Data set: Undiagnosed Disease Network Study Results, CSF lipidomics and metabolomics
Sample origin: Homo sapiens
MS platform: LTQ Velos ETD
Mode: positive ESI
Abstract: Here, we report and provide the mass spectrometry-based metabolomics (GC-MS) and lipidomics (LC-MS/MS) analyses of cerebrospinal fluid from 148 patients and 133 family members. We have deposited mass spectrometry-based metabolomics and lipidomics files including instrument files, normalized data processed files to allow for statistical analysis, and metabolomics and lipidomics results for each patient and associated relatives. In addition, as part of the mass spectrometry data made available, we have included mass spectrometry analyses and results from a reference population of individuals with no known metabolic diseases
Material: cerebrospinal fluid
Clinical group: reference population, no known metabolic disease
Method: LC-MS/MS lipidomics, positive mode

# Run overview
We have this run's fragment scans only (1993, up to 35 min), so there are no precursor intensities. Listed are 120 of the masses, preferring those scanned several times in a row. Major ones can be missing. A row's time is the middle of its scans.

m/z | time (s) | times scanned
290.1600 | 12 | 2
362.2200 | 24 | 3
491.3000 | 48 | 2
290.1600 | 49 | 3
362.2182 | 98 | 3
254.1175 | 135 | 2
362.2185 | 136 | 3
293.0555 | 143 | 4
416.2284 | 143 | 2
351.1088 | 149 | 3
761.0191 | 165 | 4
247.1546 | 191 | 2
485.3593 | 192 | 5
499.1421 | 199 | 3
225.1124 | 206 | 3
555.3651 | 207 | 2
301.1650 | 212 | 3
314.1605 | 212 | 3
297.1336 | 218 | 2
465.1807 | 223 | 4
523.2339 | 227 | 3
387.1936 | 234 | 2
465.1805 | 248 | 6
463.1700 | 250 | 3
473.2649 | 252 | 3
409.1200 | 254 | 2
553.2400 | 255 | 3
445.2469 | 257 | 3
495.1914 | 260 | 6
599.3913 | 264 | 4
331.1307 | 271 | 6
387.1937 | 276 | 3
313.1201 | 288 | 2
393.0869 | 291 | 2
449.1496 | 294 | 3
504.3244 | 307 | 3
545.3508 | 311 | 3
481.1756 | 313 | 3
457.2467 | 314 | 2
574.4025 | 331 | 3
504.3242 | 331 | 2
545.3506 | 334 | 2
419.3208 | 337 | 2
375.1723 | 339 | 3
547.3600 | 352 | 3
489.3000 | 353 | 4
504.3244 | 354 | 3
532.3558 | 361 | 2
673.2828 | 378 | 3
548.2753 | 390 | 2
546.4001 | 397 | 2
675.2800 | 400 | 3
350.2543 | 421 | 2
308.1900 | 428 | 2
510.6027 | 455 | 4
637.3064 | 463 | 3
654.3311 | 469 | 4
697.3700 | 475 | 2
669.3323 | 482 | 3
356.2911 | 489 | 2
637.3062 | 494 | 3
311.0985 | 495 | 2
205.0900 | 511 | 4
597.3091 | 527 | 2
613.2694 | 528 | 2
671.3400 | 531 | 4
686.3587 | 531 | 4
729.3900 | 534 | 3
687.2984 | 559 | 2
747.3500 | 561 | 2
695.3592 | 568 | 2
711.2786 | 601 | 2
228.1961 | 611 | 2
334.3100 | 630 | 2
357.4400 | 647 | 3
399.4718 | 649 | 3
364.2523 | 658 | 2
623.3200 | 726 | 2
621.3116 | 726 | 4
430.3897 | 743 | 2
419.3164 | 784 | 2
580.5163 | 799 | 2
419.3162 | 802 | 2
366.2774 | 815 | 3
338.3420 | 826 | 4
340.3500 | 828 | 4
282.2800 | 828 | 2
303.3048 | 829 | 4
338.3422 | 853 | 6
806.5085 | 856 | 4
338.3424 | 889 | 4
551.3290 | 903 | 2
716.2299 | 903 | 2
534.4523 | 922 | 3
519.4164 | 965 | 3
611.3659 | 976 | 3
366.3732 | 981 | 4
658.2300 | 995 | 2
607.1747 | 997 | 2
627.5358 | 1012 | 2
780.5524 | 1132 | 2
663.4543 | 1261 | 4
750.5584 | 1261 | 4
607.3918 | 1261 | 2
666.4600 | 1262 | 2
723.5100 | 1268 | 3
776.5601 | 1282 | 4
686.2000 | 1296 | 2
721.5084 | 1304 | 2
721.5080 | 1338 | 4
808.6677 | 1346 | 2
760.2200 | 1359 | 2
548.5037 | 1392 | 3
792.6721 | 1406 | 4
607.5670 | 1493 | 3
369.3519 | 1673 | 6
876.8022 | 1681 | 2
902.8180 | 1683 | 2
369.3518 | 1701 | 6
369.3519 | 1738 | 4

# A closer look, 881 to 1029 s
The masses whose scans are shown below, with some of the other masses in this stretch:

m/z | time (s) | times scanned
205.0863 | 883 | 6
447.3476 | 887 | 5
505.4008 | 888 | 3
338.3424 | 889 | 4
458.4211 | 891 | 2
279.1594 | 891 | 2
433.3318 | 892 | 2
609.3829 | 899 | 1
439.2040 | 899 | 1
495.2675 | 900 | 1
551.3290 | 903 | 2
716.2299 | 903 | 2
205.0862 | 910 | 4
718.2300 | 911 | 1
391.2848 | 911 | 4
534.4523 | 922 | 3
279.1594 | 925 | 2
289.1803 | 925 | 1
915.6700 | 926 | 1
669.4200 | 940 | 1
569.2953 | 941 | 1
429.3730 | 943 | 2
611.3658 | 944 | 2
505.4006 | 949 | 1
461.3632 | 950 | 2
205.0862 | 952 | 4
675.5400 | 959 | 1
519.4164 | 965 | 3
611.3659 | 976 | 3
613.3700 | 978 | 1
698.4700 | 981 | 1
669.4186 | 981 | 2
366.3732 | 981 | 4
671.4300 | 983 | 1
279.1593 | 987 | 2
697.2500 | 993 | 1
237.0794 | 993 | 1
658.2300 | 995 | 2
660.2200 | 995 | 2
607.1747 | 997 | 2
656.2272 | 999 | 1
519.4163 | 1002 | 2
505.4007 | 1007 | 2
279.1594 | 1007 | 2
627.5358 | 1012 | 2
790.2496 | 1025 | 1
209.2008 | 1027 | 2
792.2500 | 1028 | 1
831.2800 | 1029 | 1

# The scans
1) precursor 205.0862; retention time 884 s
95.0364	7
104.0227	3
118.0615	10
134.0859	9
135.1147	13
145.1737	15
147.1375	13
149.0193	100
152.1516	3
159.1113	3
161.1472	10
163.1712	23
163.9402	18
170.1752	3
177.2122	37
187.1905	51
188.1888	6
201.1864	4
Composition C12H13O3+; not identified further. A better scan would help confirm this. Much of the strong signal is not assigned to this ion.

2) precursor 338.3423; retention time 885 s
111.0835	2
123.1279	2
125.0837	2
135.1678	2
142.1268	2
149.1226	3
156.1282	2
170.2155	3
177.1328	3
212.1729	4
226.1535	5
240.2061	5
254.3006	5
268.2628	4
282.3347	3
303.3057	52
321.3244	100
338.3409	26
Composition C22H44NO+; not identified further. A better scan would help confirm this. Much of the strong signal is not assigned to this ion.

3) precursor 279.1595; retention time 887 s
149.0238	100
[M+H]+ of C16H22O4; a weak lead is Dibutyl phthalate, CCCCOC(=O)c1ccccc1C(=O)OCCCC or something close to it. Class: Benzene and substituted derivatives.
Assigned peaks:
  149.0238: C8H5O3+ (loss of C8H18O)

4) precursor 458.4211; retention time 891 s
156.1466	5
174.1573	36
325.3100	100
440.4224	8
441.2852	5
Composition C27H56NO4+; not identified further.
Assigned peaks:
  325.3100: C21H41O2+ (loss of C6H15NO2)

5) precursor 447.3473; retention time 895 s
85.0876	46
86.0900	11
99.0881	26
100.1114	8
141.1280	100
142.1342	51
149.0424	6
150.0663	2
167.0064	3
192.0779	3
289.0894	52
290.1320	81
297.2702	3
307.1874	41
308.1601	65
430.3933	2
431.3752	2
Ion formula probably C28H47O4+. Much of the strong signal is not assigned to this ion.

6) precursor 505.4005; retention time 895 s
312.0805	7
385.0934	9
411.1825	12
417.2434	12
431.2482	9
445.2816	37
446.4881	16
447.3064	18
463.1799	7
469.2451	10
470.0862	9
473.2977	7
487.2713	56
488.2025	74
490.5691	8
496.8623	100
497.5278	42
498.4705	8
Ion formula probably C30H53N2O4+. A better scan would help confirm this. Much of the strong signal is not assigned to this ion.

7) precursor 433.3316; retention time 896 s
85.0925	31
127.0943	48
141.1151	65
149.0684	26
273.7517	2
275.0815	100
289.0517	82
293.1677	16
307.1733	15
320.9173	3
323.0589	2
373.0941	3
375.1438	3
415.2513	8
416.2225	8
Ion formula probably C27H45O4+. A better scan would help confirm this. Much of the strong signal is not assigned to this ion.

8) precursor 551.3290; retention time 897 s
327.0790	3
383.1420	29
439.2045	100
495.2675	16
[M+H]+ of C34H47O4P; best candidate, uncertain: bis(2,4-ditert-butylphenyl) phenyl phosphate, CC(C)(C)c1ccc(OP(=O)(Oc2ccccc2)Oc2ccc(C(C)(C)C)cc2C(C)(C)C)c(C(C)(C)C)c1. Class: Organic phosphoric acids and derivatives.
Assigned peaks:
  495.2675: C30H40O4P+ (loss of C4H8)
  439.2045: C26H32O4P+ (loss of C8H16)
  383.1420: C22H24O4P+ (loss of C12H24)
Structure candidates for C34H47O4P [M+H]+, most likely first:
  bis(2,4-ditert-butylphenyl) phenyl phosphate, CC(C)(C)c1ccc(OP(=O)(Oc2ccccc2)Oc2ccc(C(C)(C)C)cc2C(C)(C)C)c(C(C)(C)C)c1 0.55
  other 0.45

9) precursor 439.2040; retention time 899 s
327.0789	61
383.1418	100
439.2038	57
C26H32O4P+; most likely C26H31O4P as [M+H]+. No structure assigned.
Assigned peaks:
  439.2038: C26H32O4P+ precursor
  383.1418: C22H24O4P+ (loss of C4H8)
  327.0789: C18H16O4P+ (loss of C8H16)

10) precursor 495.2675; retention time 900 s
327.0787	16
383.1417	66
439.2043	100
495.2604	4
[M+H]+ of C30H39O4P; best candidate, uncertain: tris(4-tert-butylphenyl) phosphate, CC(C)(C)c1ccc(OP(=O)(Oc2ccc(C(C)(C)C)cc2)Oc2ccc(C(C)(C)C)cc2)cc1. Class: Organic phosphoric acids and derivatives.
Assigned peaks:
  439.2043: C26H32O4P+ (loss of C4H8)
  383.1417: C22H24O4P+ (loss of C8H16)
  327.0787: C18H16O4P+ (loss of C12H24)
Structure candidates for C30H39O4P [M+H]+, most likely first:
  tris(4-tert-butylphenyl) phosphate, CC(C)(C)c1ccc(OP(=O)(Oc2ccc(C(C)(C)C)cc2)Oc2ccc(C(C)(C)C)cc2)cc1 0.53
  Tris(tert-butylphenyl) phosphate, CC(C)(C)c1ccccc1OP(=O)(Oc1ccccc1C(C)(C)C)Oc1ccccc1C(C)(C)C 0.09
  tris[4-(2-methylpropyl)phenyl] phosphate, CC(C)Cc1ccc(OP(=O)(Oc2ccc(CC(C)C)cc2)Oc2ccc(CC(C)C)cc2)cc1 0.06
  other 0.32

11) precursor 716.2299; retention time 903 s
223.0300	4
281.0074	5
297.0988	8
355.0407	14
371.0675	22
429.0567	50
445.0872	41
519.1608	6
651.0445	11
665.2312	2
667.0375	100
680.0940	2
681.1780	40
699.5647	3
Reads as siloxane background ion. A better scan would help confirm this.

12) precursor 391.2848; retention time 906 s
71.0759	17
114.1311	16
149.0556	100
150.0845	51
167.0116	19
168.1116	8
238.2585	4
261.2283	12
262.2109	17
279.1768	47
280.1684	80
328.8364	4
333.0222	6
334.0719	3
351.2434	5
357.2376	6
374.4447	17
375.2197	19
Ion formula probably C24H39O4+. Much of the strong signal is not assigned to this ion.

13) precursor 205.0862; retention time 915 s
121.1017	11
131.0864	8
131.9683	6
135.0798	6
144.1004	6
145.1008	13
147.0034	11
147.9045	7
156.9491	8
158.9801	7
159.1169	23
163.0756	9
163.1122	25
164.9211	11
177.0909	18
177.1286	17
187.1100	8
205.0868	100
Ion formula probably C12H13O3+. A better scan would help confirm this.

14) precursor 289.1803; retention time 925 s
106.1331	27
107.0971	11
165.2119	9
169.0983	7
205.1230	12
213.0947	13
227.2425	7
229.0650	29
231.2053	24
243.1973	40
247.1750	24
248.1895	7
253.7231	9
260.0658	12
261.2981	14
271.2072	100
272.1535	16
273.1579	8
Ion formula probably C18H25O3+. A better scan would help confirm this. Much of the strong signal is not assigned to this ion.

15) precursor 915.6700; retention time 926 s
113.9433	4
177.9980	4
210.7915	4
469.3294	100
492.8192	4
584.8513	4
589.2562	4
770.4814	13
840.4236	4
Ion formula probably C56H92NaO8+.
Assigned peaks:
  469.3294: C28H46NaO4+

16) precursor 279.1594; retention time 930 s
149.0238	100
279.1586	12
[M+H]+ of C16H22O4; a weak lead is Dibutyl phthalate, CCCCOC(=O)c1ccccc1C(=O)OCCCC or something close to it. Class: Benzene and substituted derivatives.
Assigned peaks:
  279.1586: C16H23O4+ precursor
  149.0238: C8H5O3+ (loss of C8H18O)

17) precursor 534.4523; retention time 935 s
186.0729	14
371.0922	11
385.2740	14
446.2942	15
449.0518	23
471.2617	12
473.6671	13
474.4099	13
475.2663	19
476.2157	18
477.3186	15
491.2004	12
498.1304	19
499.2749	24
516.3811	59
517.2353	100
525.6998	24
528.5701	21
Ion formula probably C33H60NO4+. A better scan would help confirm this. Much of the strong signal is not assigned to this ion.

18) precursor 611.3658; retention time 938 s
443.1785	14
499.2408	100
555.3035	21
Ion formula probably C40H52O3P+. Class: Benzene and substituted derivatives.
Assigned peaks:
  555.3035: C36H44O3P+ (loss of C4H8)
  499.2408: C32H36O3P+ (loss of C8H16)
  443.1785: C28H28O3P+ (loss of C12H24)
Structure candidates for C40H51O3P [M+H]+, most likely first:
  CC(C)(C)c1ccc(OP(Oc2ccc(-c3ccccc3)cc2)Oc2ccc(C(C)(C)C)cc2C(C)(C)C)c(C(C)(C)C)c1 (in silico) 0.10
  other 0.90

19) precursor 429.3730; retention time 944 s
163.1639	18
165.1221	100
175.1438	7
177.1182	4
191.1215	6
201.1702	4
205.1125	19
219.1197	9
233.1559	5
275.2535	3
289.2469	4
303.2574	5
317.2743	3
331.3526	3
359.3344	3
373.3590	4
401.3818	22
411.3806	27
Ion formula probably C29H49O2+. A better scan would help confirm this. Much of the strong signal is not assigned to this ion.

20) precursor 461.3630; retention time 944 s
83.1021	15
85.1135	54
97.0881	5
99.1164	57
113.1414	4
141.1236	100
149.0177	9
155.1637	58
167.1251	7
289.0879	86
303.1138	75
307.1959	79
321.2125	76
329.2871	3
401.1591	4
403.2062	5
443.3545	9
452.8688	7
Ion formula probably C29H49O4+. A better scan would help confirm this. Much of the strong signal is not assigned to this ion.

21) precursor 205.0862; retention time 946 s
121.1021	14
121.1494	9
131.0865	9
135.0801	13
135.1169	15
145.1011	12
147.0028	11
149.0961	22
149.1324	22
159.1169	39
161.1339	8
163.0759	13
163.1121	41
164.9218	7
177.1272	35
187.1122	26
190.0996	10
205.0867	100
Ion formula probably C12H13O3+. A better scan would help confirm this.

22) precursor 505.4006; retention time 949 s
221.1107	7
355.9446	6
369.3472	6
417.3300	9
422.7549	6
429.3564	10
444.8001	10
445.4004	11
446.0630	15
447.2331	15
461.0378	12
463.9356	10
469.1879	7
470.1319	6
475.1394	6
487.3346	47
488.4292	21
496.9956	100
Ion formula probably C30H53N2O4+. A better scan would help confirm this. Much of the strong signal is not assigned to this ion.

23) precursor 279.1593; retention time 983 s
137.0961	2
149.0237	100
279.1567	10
C16H23O4+; most likely C16H22O4 as [M+H]+. No structure assigned. Class: Benzene and substituted derivatives.
Assigned peaks:
  279.1567: C16H23O4+ precursor
  149.0237: C8H5O3+ (loss of C8H18O)
Structure candidates for C16H22O4 [M+H]+, most likely first:
  Dibutyl phthalate, CCCCOC(=O)c1ccccc1C(=O)OCCCC 0.38
  Diisobutyl phthalate, CC(C)COC(=O)c1ccccc1C(=O)OCC(C)C 0.06
  Octyl hydrogen phthalate, CCCCCCCCOC(=O)c1ccccc1C(=O)O 0.05
  other 0.51

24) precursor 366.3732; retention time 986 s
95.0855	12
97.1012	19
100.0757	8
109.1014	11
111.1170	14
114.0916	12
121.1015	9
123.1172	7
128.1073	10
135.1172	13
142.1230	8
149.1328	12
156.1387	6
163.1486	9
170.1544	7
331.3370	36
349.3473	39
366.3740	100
C24H48NO+; most likely C24H47NO as [M+H]+. No structure assigned. Class: Fatty Acyls.
Assigned peaks:
  366.3740: C24H48NO+ precursor
  349.3473: C24H45O+ (loss of NH3)
  331.3370: C24H43+ (loss of H2O + NH3)
  170.1544: C10H20NO+ (loss of C14H28)
  163.1486: C12H19+
  156.1387: C9H18NO+
  149.1328: C11H17+
  142.1230: C8H16NO+
  135.1172: C10H15+
  128.1073: C7H14NO+
  123.1172: C9H15+
  121.1015: C9H13+
  114.0916: C6H12NO+
  111.1170: C8H15+
  109.1014: C8H13+
  100.0757: C5H10NO+
  97.1012: C7H13+
  95.0855: C7H11+

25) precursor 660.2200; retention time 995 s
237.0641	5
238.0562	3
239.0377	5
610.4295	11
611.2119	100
Formula candidates: C34H34N3O11+, score 0.11.

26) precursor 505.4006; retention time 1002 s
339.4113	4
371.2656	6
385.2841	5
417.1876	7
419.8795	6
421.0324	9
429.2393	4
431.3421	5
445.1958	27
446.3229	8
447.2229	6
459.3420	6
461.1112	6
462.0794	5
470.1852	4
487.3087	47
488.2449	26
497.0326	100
Ion formula probably C30H53N2O4+. A better scan would help confirm this. Much of the strong signal is not assigned to this ion.

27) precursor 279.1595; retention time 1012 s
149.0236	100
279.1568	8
[M+H]+ of C16H22O4; a weak lead is Dibutyl phthalate, CCCCOC(=O)c1ccccc1C(=O)OCCCC or something close to it. Class: Benzene and substituted derivatives.
Assigned peaks:
  279.1568: C16H23O4+ precursor
  149.0236: C8H5O3+ (loss of C8H18O)

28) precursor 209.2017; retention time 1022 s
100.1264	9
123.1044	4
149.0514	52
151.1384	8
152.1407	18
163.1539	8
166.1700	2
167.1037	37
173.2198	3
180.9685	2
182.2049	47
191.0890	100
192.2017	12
Composition C13H25N2+; not identified further. A better scan would help confirm this. Much of the strong signal is not assigned to this ion.

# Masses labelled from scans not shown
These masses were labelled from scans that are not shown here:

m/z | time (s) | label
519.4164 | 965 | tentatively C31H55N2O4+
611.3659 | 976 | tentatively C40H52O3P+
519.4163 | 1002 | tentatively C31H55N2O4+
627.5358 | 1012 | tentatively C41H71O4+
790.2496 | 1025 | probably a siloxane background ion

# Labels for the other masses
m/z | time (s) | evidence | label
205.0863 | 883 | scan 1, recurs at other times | probably C12H13O3+ (the spectrum may be mixed) (perhaps background, or a peak's tail)
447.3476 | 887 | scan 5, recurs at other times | tentatively C28H47O4+ (the spectrum may be mixed) (perhaps background, or a peak's tail)
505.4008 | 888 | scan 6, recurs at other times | tentatively C30H53N2O4+ (the spectrum may be mixed) (perhaps background, or a peak's tail)
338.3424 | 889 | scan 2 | probably C22H44NO+ (the spectrum may be mixed)
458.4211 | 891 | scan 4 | C27H56NO4+
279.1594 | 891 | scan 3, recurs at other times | tentatively Dibutyl phthalate or an isomer, C16H22O4 [M+H]+, usually a lab contaminant (perhaps background, or a peak's tail)
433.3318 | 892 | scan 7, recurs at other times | tentatively C27H45O4+ (the spectrum may be mixed) (perhaps background, or a peak's tail)
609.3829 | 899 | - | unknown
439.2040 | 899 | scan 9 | probably C26H31O4P [M+H]+
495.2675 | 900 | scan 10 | tentatively tris(4-tert-butylphenyl) phosphate, C30H39O4P [M+H]+, usually a lab contaminant
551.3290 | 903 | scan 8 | tentatively bis(2,4-ditert-butylphenyl) phenyl phosphate, C34H47O4P [M+H]+, usually a lab contaminant
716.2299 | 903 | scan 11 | probably a siloxane background ion
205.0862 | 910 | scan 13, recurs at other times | tentatively C12H13O3+ (perhaps background, or a peak's tail)
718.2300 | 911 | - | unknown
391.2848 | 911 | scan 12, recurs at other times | tentatively C24H39O4+ (the spectrum may be mixed) (perhaps background, or a peak's tail)
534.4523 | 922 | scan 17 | tentatively C33H60NO4+ (the spectrum may be mixed)
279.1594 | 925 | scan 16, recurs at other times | tentatively Dibutyl phthalate or an isomer, C16H22O4 [M+H]+, usually a lab contaminant (perhaps background, or a peak's tail)
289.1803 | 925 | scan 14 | tentatively C18H25O3+ (the spectrum may be mixed)
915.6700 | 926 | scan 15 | tentatively C56H92NaO8+
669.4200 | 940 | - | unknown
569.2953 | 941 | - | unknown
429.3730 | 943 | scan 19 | tentatively C29H49O2+ (the spectrum may be mixed)
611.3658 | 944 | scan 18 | tentatively C40H52O3P+
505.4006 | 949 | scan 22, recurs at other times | tentatively C30H53N2O4+ (the spectrum may be mixed) (perhaps background, or a peak's tail)
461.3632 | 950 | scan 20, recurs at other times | tentatively C29H49O4+ (the spectrum may be mixed) (perhaps background, or a peak's tail)
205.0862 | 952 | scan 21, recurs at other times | tentatively C12H13O3+ (perhaps background, or a peak's tail)
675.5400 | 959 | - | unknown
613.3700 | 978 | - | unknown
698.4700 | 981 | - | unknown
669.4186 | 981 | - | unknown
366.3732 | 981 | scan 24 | probably C24H47NO [M+H]+
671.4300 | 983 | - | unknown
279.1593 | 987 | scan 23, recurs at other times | probably C16H22O4 [M+H]+ (perhaps background, or a peak's tail)
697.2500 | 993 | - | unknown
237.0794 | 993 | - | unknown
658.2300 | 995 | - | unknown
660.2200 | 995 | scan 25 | unknown
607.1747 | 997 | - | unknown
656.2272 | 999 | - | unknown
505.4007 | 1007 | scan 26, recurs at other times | tentatively C30H53N2O4+ (the spectrum may be mixed) (perhaps background, or a peak's tail)
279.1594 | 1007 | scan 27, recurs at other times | tentatively Dibutyl phthalate or an isomer, C16H22O4 [M+H]+, usually a lab contaminant (perhaps background, or a peak's tail)
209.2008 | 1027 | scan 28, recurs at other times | probably C13H25N2+ (the spectrum may be mixed) (perhaps background, or a peak's tail)
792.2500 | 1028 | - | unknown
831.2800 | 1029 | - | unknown